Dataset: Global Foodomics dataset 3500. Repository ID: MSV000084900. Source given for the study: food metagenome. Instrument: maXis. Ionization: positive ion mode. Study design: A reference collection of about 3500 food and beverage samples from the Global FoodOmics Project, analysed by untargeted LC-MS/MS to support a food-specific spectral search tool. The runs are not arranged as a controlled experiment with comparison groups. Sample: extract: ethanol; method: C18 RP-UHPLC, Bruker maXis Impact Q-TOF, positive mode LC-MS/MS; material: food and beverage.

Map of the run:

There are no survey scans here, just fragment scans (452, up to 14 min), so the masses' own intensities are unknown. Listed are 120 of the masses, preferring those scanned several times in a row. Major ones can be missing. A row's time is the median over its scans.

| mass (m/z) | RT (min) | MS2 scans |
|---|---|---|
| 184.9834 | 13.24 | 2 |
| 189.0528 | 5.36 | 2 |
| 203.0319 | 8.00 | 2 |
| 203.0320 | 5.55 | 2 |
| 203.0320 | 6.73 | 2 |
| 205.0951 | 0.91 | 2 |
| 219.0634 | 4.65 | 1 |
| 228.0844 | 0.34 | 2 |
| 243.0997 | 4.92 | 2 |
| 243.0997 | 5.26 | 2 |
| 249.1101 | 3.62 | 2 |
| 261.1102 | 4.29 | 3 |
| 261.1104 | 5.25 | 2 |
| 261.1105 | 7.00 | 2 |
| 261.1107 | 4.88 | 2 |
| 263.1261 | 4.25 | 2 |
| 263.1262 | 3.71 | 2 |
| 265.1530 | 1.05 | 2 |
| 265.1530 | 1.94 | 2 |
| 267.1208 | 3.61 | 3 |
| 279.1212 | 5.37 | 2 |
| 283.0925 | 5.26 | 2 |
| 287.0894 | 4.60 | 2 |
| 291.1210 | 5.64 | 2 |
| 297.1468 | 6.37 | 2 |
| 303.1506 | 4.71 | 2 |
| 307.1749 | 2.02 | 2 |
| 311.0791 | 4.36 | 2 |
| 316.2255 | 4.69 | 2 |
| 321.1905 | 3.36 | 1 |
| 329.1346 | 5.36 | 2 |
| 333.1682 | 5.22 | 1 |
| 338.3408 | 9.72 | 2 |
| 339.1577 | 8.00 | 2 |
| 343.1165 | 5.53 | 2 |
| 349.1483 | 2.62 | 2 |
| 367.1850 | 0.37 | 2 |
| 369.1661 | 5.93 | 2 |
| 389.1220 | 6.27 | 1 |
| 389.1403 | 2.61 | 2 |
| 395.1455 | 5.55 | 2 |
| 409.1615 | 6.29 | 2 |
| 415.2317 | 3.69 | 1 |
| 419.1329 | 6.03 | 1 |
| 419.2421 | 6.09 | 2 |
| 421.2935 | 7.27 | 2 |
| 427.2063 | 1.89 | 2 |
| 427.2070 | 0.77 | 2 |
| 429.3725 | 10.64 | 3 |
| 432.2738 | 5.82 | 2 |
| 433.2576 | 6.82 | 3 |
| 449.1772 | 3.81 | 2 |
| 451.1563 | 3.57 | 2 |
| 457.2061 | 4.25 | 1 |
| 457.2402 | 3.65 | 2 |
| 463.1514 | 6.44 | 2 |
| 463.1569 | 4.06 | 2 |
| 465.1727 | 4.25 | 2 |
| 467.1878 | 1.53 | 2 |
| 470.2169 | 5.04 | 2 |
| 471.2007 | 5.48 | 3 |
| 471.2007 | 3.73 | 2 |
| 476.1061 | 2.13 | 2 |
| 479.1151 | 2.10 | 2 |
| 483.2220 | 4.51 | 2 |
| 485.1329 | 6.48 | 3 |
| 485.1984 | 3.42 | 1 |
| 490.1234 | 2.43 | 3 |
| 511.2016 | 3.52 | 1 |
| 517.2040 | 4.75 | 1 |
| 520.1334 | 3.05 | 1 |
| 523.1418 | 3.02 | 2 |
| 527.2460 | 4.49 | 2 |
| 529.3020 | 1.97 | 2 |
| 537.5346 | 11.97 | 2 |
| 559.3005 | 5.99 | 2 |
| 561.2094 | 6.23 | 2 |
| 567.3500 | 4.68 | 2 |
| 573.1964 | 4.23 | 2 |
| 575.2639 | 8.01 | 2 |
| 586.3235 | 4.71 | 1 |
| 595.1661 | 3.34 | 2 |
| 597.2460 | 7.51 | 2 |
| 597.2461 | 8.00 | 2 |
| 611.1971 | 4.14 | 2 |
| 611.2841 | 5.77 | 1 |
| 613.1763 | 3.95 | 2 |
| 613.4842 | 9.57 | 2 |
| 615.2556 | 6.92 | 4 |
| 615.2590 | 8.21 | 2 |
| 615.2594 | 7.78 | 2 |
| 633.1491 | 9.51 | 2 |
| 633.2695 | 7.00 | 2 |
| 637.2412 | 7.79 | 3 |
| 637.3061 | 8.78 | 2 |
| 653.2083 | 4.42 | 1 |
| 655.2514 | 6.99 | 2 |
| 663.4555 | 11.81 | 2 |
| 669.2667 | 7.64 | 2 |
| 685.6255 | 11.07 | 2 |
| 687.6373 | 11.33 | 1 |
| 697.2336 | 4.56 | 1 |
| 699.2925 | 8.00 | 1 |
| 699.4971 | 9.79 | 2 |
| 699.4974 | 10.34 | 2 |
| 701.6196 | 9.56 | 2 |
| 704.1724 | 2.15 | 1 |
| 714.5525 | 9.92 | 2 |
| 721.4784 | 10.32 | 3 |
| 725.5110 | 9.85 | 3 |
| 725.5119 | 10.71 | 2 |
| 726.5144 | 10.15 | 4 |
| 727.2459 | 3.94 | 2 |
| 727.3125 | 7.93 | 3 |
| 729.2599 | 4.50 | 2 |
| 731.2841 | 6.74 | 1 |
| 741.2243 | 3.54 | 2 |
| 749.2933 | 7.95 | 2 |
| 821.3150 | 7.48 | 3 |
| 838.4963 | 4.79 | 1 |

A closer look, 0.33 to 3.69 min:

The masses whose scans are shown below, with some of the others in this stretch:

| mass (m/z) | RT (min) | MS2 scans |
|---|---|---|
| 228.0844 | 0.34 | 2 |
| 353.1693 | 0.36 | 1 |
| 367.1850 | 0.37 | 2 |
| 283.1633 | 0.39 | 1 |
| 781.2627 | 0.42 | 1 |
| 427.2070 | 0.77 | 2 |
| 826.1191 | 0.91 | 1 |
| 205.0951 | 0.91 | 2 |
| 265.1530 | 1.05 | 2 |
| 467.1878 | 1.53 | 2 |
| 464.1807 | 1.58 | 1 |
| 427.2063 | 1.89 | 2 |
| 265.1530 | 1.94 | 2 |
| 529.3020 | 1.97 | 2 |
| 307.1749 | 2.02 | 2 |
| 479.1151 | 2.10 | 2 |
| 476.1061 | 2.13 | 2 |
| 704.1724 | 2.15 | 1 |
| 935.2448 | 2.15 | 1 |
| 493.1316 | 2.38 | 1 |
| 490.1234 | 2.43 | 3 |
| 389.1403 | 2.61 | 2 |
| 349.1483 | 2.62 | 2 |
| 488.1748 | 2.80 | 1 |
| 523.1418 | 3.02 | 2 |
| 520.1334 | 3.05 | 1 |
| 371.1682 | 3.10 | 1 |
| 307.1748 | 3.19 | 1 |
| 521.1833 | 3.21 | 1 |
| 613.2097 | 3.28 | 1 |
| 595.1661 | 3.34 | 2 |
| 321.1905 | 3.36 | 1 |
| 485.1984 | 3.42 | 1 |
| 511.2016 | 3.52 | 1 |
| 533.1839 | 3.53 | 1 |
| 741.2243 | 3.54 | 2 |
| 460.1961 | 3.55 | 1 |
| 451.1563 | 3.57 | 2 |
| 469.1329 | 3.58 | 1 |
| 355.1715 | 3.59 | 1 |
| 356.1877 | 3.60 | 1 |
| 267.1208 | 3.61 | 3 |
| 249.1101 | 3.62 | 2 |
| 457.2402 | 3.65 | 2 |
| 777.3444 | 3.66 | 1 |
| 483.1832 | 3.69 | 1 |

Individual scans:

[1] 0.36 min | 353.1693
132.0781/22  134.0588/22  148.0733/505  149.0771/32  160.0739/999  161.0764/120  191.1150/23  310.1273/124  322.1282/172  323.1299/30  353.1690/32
[M+H]+ of C17H24N2O6; a weak lead is CNCCc1c[nH]c2ccc(OC3OC(CO)C(O)C(O)C3O)cc12 or something close to it. (p = 0.64).
Annotated peaks: 353.1690 precursor | 322.1282 C16H20NO6+ loss of CH5N | 310.1273 C15H20NO6+ loss of C2H5N | 160.0739 C10H10NO+ | 148.0733 C9H10NO+

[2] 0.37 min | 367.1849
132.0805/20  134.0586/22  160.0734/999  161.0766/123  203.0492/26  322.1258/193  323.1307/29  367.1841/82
[M+H]+ of C18H26N2O6; a weak lead is CN(C)CCc1c[nH]c2ccc(OC3OC(CO)C(O)C(O)C3O)cc12 or something close to it. (p = 0.54).
Annotated peaks: 367.1841 precursor | 322.1258 C16H20NO6+ loss of C2H7N | 160.0734 C10H10NO+

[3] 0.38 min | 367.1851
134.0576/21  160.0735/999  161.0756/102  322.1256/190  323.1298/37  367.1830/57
[M+H]+ of C18H26N2O6; a weak lead is CN(C)CCc1c[nH]c2ccc(OC3OC(CO)C(O)C(O)C3O)cc12 or something close to it. (p = 0.54).
Annotated peaks: 367.1830 precursor | 322.1256 C16H20NO6+ loss of C2H7N | 160.0735 C10H10NO+

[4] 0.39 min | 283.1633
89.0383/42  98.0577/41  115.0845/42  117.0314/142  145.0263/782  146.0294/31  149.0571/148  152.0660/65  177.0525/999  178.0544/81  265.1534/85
Ranked ion formulas (unconfirmed): C14H23N2O4+, score 0.76. The first would be C14H22N2O4 as [M+H]+. If C14H23N2O4+: fragments: 265.1534 C14H21N2O3+, 149.0571 C9H9O2+, 145.0263 C9H5O2+, 117.0314 C8H5O+, 115.0845 C5H11N2O+, 98.0577 C5H8NO+, 89.0383 C7H5+.

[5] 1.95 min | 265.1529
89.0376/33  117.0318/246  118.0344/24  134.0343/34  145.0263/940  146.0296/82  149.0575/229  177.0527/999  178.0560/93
C14H20N2O3, seen as [M+H]+. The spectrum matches Feruloylputrescine, COc1cc(C=CC(=O)NCCCCN)ccc1O (MSI level 2).
Annotated peaks: 177.0527 C10H9O3+ feruloyl acylium | 149.0575 C9H9O2+ | 145.0263 C9H5O2+ | 117.0318 C8H5O+ | 89.0376 C7H5+

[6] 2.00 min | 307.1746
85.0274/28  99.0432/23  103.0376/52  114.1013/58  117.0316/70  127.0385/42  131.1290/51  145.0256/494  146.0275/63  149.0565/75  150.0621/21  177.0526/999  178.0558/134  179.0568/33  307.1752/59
[M+H]+ of C15H22N4O3: Feruloyl agmatine, COc1cc(C=CC(=O)NCCCCNC(=N)N)ccc1O, or an isomer much like it. (p = 0.95). Likely class: Cinnamic acids and derivatives.
Ranked candidates for C15H22N4O3 [M+H]+: Feruloyl agmatine, COc1cc(C=CC(=O)NCCCCNC(=N)N)ccc1O, p=0.43 | something else, p=0.57
Annotated peaks: 307.1752 precursor | 177.0526 C10H9O3+ | 145.0256 C9H5O2+ | 127.0385 C6H7O3+ | 117.0316 C8H5O+ | 114.1013 C5H12N3+ | 103.0376 C4H7O3+

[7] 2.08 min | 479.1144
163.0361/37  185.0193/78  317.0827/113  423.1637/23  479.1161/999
[M+Na]+ of C20H24O12; a weak lead is apiosylskimmin, O=c1ccc2ccc(OC3OC(COC4OCC(O)(CO)C4O)C(O)C(O)C3O)cc2o1 or something close to it. (p = 0.54)

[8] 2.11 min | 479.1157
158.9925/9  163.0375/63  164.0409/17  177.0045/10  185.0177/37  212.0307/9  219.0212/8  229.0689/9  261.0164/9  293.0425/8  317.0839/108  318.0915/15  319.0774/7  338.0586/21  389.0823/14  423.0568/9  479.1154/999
[M+Na]+ of C20H24O12; probably apiosylskimmin, O=c1ccc2ccc(OC3OC(COC4OCC(O)(CO)C4O)C(O)C(O)C3O)cc2o1 or a near isomer. (p = 0.84). Likely class: Coumarins and derivatives.
Ranked candidates for C20H24O12 [M+Na]+: apiosylskimmin, O=c1ccc2ccc(OC3OC(COC4OCC(O)(CO)C4O)C(O)C(O)C3O)cc2o1, p=0.46 | O=c1ccc2ccc(OC3OC(CO)C(O)C(O)C3OC3OCC(O)(CO)C3O)cc2o1, p=0.18 | O=c1ccc2ccc(OC3OC(COC4OCC(O)C(O)C4O)C(O)C(O)C3O)cc2o1, p=0.07 | something else, p=0.29
Annotated peaks: 479.1154 precursor | 229.0689 C10H13O6+ | 185.0177 C9H6NaO3+ | 163.0375 C9H7O3+ | 158.9925 C5H3O6+

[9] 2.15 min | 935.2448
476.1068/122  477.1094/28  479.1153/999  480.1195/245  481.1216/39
Elutes with scan 8, and together they fit one molecule, C20H24O12, as [M+Na]+ there and [2M+Na]+ here. [2M+Na]+ of C20H24O12; a weak lead is apiosylskimmin, O=c1ccc2ccc(OC3OC(COC4OCC(O)(CO)C4O)C(O)C(O)C3O)cc2o1 or something close to it. This ion alone may not settle the call. (p = 0.67)

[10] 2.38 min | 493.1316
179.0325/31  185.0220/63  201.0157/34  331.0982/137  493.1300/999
Ion formula probably C21H26NaO12+. (p = 0.53).
Annotated peaks: 493.1300 precursor | 179.0325 C9H7O4+

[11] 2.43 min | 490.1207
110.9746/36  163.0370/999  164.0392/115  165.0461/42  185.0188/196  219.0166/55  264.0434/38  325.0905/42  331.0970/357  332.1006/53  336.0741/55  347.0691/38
Ranked ion formulas (unconfirmed): C18H25N3O11P+, score 0.21.

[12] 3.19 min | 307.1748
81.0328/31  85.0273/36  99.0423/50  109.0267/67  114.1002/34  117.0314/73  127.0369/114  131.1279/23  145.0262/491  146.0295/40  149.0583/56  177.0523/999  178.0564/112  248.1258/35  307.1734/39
C15H22N4O3, [M+H]+: Feruloyl agmatine or an isomer (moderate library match). COc1cc(C=CC(=O)NCCCCN=C(N)N)ccc1O.
Annotated peaks: 307.1734 precursor | 248.1258 C14H18NO3+ loss of CH5N3 | 177.0523 C10H9O3+ | 149.0583 C9H9O2+ | 145.0262 C9H5O2+ | 131.1279 C5H15N4+ | 117.0314 C8H5O+ | 114.1002 C5H12N3+

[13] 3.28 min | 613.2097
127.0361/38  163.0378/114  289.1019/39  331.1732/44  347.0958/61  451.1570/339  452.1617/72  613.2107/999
Ranked ion formulas (unconfirmed): C28H37O15+, score 0.46. Losses from the precursor: C6H10O5 to 451.1570, C12H20O10 to 289.1019.

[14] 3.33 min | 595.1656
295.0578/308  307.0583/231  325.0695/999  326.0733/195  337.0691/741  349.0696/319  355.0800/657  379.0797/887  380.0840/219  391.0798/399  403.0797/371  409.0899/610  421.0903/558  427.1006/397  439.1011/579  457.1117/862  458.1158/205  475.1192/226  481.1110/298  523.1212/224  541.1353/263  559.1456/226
Putatively Vicenin 2 (C27H30O15, [M+H]+): c1(O)ccc(-c2cc(=O)c3c(O)c(C4OC(CO)C(O)C(O)C4O)c(O)c(C4OC(CO)C(O)C(O)C4O)c3o2)cc1 The isomer 5,7-dihydroxy-3-(4-hydroxyphenyl)-6,8-bis[3,4,5-trihydroxy-6-(hydroxymethyl)oxan-2-yl]chromen-4-one (O=c1c(-c2ccc(O)cc2)coc2c(C3OC(CO)C(O)C(O)C3O)c(O)c(C3OC(CO)C(O)C(O)C3O)c(O)c12) fits about as well.
Annotated peaks: 523.1212 C27H23O11+ | 475.1192 C23H23O11+ | 439.1011 C16H23O14+ | 421.0903 C16H21O13+ | 409.0899 C15H21O13+ | 403.0797 C16H19O12+ | 391.0798 C15H19O12+ | 379.0797 C14H19O12+ | 349.0696 C13H17O11+ | 307.0583 C18H11O5+ | 295.0578 C17H11O5+

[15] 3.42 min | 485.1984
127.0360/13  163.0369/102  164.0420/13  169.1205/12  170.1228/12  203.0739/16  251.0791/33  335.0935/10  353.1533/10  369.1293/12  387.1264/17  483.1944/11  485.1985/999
Ion C21H34NaO11+, likely [M+Na]+ of C21H34O11; structure open. This ion alone may not settle the call. (p = 0.72).
Annotated peaks: 387.1264 C17H23O10+ | 353.1533 C16H26NaO7+ | 169.1205 C10H17O2+ | 163.0369 C9H7O3+

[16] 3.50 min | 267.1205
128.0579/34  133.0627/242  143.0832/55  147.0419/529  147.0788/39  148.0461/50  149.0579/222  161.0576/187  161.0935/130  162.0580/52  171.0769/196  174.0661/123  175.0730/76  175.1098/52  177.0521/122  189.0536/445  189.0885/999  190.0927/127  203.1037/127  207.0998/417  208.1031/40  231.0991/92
Ion C14H19O5+, likely [M+H]+ of C14H18O5; structure open. (p = 0.95).
Ranked candidates for C14H18O5 [M+H]+: CC(C)(O)C1Cc2c(ccc(CCC(=O)O)c2O)O1, p=0.26 | CC(C)(O)C1Cc2ccc(CCC(=O)O)c(O)c2O1, p=0.20 | CC(C)(O)C1Cc2cc(CCC(=O)O)c(O)cc2O1 (in silico), p=0.04 | CC1(C)Oc2cc(O)c(CCC(=O)O)cc2CC1O, p=0.04 | something else, p=0.46
Annotated peaks: 231.0991 C14H15O3+ loss of 2 H2O | 207.0998 C12H15O3+ loss of C2H4O2 | 203.1037 C13H15O2+ loss of CH2O2 + H2O | 189.0885 C12H13O2+ loss of C2H6O3 | 189.0536 C11H9O3+ | 177.0521 C10H9O3+ loss of C4H10O2 | 175.1098 C12H15O+ loss of C2H4O4 | 175.0730 C11H11O2+ loss of C3H8O3 | 171.0769 C12H11O+ | 161.0935 C11H13O+ | 161.0576 C10H9O2+ | 149.0579 C9H9O2+ | 147.0419 C9H7O2+ | 143.0832 C11H11+ | 133.0627 C9H9O+

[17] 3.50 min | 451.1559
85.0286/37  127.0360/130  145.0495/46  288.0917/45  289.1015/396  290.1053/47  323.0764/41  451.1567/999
Ion C20H28NaO10+, likely [M+Na]+ of C20H28O10; structure open. (p = 0.84).
Annotated peaks: 451.1567 precursor | 289.1015 C14H18NaO5+ | 145.0495 C6H9O4+ | 85.0286 C4H5O2+

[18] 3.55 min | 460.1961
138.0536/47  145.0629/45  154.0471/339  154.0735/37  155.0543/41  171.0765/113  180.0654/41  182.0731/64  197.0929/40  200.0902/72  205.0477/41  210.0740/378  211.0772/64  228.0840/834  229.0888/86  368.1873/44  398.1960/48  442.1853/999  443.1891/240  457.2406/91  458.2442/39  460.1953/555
Ion formula probably C24H30NO8+. (p = 0.69).
Annotated peaks: 460.1953 precursor | 442.1853 C24H28NO7+ loss of H2O | 398.1960 C23H28NO5+ loss of CH2O3 | 228.0840 C10H14NO5+ | 210.0740 C10H12NO4+ | 205.0477 C11H9O4+ | 200.0902 C9H14NO4+ | 180.0654 C9H10NO3+ | 171.0765 C12H11O+ | 155.0543 C4H11O6+ | 154.0471 C7H8NO3+ | 145.0629 C10H9O+ | 138.0536 C7H8NO2+

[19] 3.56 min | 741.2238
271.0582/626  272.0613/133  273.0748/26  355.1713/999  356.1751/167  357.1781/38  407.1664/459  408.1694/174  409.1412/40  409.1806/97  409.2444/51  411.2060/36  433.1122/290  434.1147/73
Ion formula C33H41O19+; adduct and structure open. (p = 0.99).
Ranked candidates: CC1OC(OC2C(Oc3cc(O)c4c(=O)cc(-c5ccc(OC6OC(CO)C(O)C(O)C6O)cc5)oc4c3)OC(CO)C(O)C2O)C(O)C(O)C1O as [M+H]+, p=0.06 | Pelargonidin 3-robinobioside-5-glucoside, CC1OC(OCC2OC(Oc3cc4c(OC5OC(CO)C(O)C(O)C5O)cc(O)cc4[o+]c3-c3ccc(O)cc3)C(O)C(O)C2O)C(O)C(O)C1O as [M]+, p=0.06 | something else, p=0.88
Annotated peaks: 409.1806 C21H29O8+ | 355.1713 C18H27O7+ | 271.0582 C15H11O5+

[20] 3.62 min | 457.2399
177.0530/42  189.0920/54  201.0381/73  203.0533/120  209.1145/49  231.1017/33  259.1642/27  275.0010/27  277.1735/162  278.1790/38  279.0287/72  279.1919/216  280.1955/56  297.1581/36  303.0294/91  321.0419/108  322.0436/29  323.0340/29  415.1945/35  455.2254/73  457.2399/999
Ion C21H38NaO9+, likely [M+Na]+ of C21H38O9; structure open. A better scan would help confirm this. (p = 0.85).
Annotated peaks: 457.2399 precursor | 277.1735 C15H26NaO3+ | 259.1642 C15H24NaO2+ | 203.0533 C8H11O6+ | 201.0381 C8H9O6+ | 177.0530 C10H9O3+

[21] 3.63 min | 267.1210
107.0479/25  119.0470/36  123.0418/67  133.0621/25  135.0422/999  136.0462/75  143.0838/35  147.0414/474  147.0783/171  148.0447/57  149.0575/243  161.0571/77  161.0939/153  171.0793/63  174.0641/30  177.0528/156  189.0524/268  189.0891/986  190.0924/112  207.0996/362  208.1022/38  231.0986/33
Ion C14H19O5+, likely [M+H]+ of C14H18O5; structure open. (p = 0.98).
Ranked candidates for C14H18O5 [M+H]+: CC(C)(O)C1Cc2c(ccc(CCC(=O)O)c2O)O1, p=0.33 | CC1(C)Oc2cc(O)c(CCC(=O)O)cc2CC1O, p=0.08 | CC(C)(O)C1Cc2ccc(CCC(=O)O)c(O)c2O1, p=0.05 | CC(C)(O)C1Cc2cc(CCC(=O)O)c(O)cc2O1 (in silico), p=0.04 | something else, p=0.50
Annotated peaks: 207.0996 C12H15O3+ loss of C2H4O2 | 189.0891 C12H13O2+ loss of C2H6O3 | 189.0524 C11H9O3+ | 177.0528 C10H9O3+ loss of C4H10O2 | 171.0793 C12H11O+ | 161.0939 C11H13O+ | 161.0571 C10H9O2+ | 149.0575 C9H9O2+ | 147.0783 C10H11O+ | 147.0414 C9H7O2+ | 135.0422 C8H7O2+ | 123.0418 C7H7O2+

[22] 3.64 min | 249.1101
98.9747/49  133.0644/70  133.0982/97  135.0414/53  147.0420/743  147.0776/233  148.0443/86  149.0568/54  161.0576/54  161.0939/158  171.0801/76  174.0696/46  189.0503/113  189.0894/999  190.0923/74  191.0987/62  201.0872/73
Appears at about the same time as scan 16, and together they fit one molecule, C14H18O5, as [M+H]+ there and [M+H-H2O]+ here. So this ion is probably C14H17O4+.
Ranked candidates: 3-(7-hydroxy-2,2-dimethylchromen-6-yl)propanoic acid, CC1(C)C=Cc2cc(CCC(=O)O)c(O)cc2O1 as [M+H]+, p=0.11 | CC(C)(O)C1Cc2c(ccc(CCC(=O)O)c2O)O1 as [M+H-H2O]+, p=0.03 | something else, p=0.86
Annotated peaks: 201.0872 C13H13O2+ loss of CH4O2 | 189.0894 C12H13O2+ loss of C2H4O2 | 189.0503 C11H9O3+ loss of C3H8O | 171.0801 C12H11O+ loss of C2H6O3 | 161.0939 C11H13O+ loss of C3H4O3 | 161.0576 C10H9O2+ loss of C4H8O2 | 149.0568 C9H9O2+ | 147.0776 C10H11O+ | 147.0420 C9H7O2+ | 135.0414 C8H7O2+ | 133.0982 C10H13+ | 133.0644 C9H9O+

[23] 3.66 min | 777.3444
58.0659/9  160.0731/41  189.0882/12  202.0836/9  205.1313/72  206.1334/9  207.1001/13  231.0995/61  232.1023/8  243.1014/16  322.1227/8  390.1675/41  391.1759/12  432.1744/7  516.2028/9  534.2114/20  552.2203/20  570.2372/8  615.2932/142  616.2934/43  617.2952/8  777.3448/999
Losses from the precursor: C6H10O5 to 615.2932. Small ions: 58.0659 C3H8N+.

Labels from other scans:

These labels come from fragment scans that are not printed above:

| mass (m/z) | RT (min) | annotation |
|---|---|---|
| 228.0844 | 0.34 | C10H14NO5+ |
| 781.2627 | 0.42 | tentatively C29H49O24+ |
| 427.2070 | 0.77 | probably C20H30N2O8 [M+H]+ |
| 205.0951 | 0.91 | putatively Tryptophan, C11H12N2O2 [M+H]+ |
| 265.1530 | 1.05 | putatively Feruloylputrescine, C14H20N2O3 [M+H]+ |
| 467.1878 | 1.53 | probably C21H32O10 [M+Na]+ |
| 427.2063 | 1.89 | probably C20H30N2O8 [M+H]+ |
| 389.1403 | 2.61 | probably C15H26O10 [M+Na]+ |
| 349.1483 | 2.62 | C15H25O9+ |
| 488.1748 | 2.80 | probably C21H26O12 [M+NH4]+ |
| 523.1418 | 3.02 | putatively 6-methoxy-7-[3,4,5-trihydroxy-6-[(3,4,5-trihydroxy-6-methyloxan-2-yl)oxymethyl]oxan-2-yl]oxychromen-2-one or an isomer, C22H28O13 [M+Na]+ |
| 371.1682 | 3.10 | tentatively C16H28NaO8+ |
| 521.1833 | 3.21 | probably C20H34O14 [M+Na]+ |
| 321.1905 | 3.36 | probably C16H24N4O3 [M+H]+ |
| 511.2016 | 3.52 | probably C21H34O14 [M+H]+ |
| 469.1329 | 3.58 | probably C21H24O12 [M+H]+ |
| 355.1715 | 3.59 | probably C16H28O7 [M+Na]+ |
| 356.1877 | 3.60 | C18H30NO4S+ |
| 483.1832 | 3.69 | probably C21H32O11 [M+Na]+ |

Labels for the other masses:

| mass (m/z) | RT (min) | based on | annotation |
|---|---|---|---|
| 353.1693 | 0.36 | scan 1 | tentatively CNCCc1c[nH]c2ccc(OC3OC(CO)C(O)C(O)C3O)cc12 or an isomer, C17H24N2O6 [M+H]+ |
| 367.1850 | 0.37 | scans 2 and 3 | tentatively CN(C)CCc1c[nH]c2ccc(OC3OC(CO)C(O)C(O)C3O)cc12 or an isomer, C18H26N2O6 [M+H]+ |
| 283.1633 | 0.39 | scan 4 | unknown |
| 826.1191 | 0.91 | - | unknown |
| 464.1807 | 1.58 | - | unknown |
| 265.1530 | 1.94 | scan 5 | putatively Feruloylputrescine, C14H20N2O3 [M+H]+ |
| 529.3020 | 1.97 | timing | probably [2M+H]+ of the molecule that gives 265.1530 (putatively Feruloylputrescine) |
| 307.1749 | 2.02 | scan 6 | Feruloyl agmatine or an isomer, C15H22N4O3 [M+H]+ |
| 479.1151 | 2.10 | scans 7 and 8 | likely apiosylskimmin or an isomer, C20H24O12 [M+Na]+ |
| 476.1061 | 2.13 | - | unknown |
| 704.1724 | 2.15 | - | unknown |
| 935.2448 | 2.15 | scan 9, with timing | probably [2M+Na]+ of the molecule that gives 479.1151 (likely apiosylskimmin or an isomer) |
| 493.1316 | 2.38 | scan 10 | tentatively C21H26NaO12+ |
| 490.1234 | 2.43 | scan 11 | unknown |
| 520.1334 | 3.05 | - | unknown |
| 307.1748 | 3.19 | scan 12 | tentatively Feruloyl agmatine or an isomer, C15H22N4O3 [M+H]+ |
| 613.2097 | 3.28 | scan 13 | unknown |
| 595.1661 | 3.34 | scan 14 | putatively Vicenin 2 or an isomer, C27H30O15 [M+H]+ |
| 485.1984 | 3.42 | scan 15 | probably C21H34O11 [M+Na]+ |
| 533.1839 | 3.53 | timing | probably [M+Na]+ of the molecule that gives 511.2016 (C21H34O14) |
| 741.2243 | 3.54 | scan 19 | C33H41O19+ |
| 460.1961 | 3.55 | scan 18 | tentatively C24H30NO8+ |
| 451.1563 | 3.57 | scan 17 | probably C20H28O10 [M+Na]+ |
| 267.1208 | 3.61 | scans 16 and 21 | probably C14H18O5 [M+H]+ |
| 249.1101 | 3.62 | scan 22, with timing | probably [M+H-H2O]+ of the molecule that gives 267.1208 (C14H18O5) |
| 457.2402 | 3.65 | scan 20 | probably C21H38O9 [M+Na]+ |
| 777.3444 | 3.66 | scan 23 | unknown |

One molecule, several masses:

- At 1.94 min, 2 masses probably come from one molecule, putatively Feruloylputrescine (C14H20N2O3): 265.1530 [M+H]+ and 529.3020 [2M+H]+.
- At 2.10 min, 2 masses probably come from one molecule, likely apiosylskimmin or an isomer (C20H24O12): 479.1151 [M+Na]+ and 935.2448 [2M+Na]+.
- At 3.52 min, 2 masses probably come from one molecule, C21H34O14: 511.2016 [M+H]+ and 533.1839 [M+Na]+.
- At 3.61 min, 2 masses probably come from one molecule, C14H18O5: 267.1208 [M+H]+ and 249.1101 [M+H-H2O]+.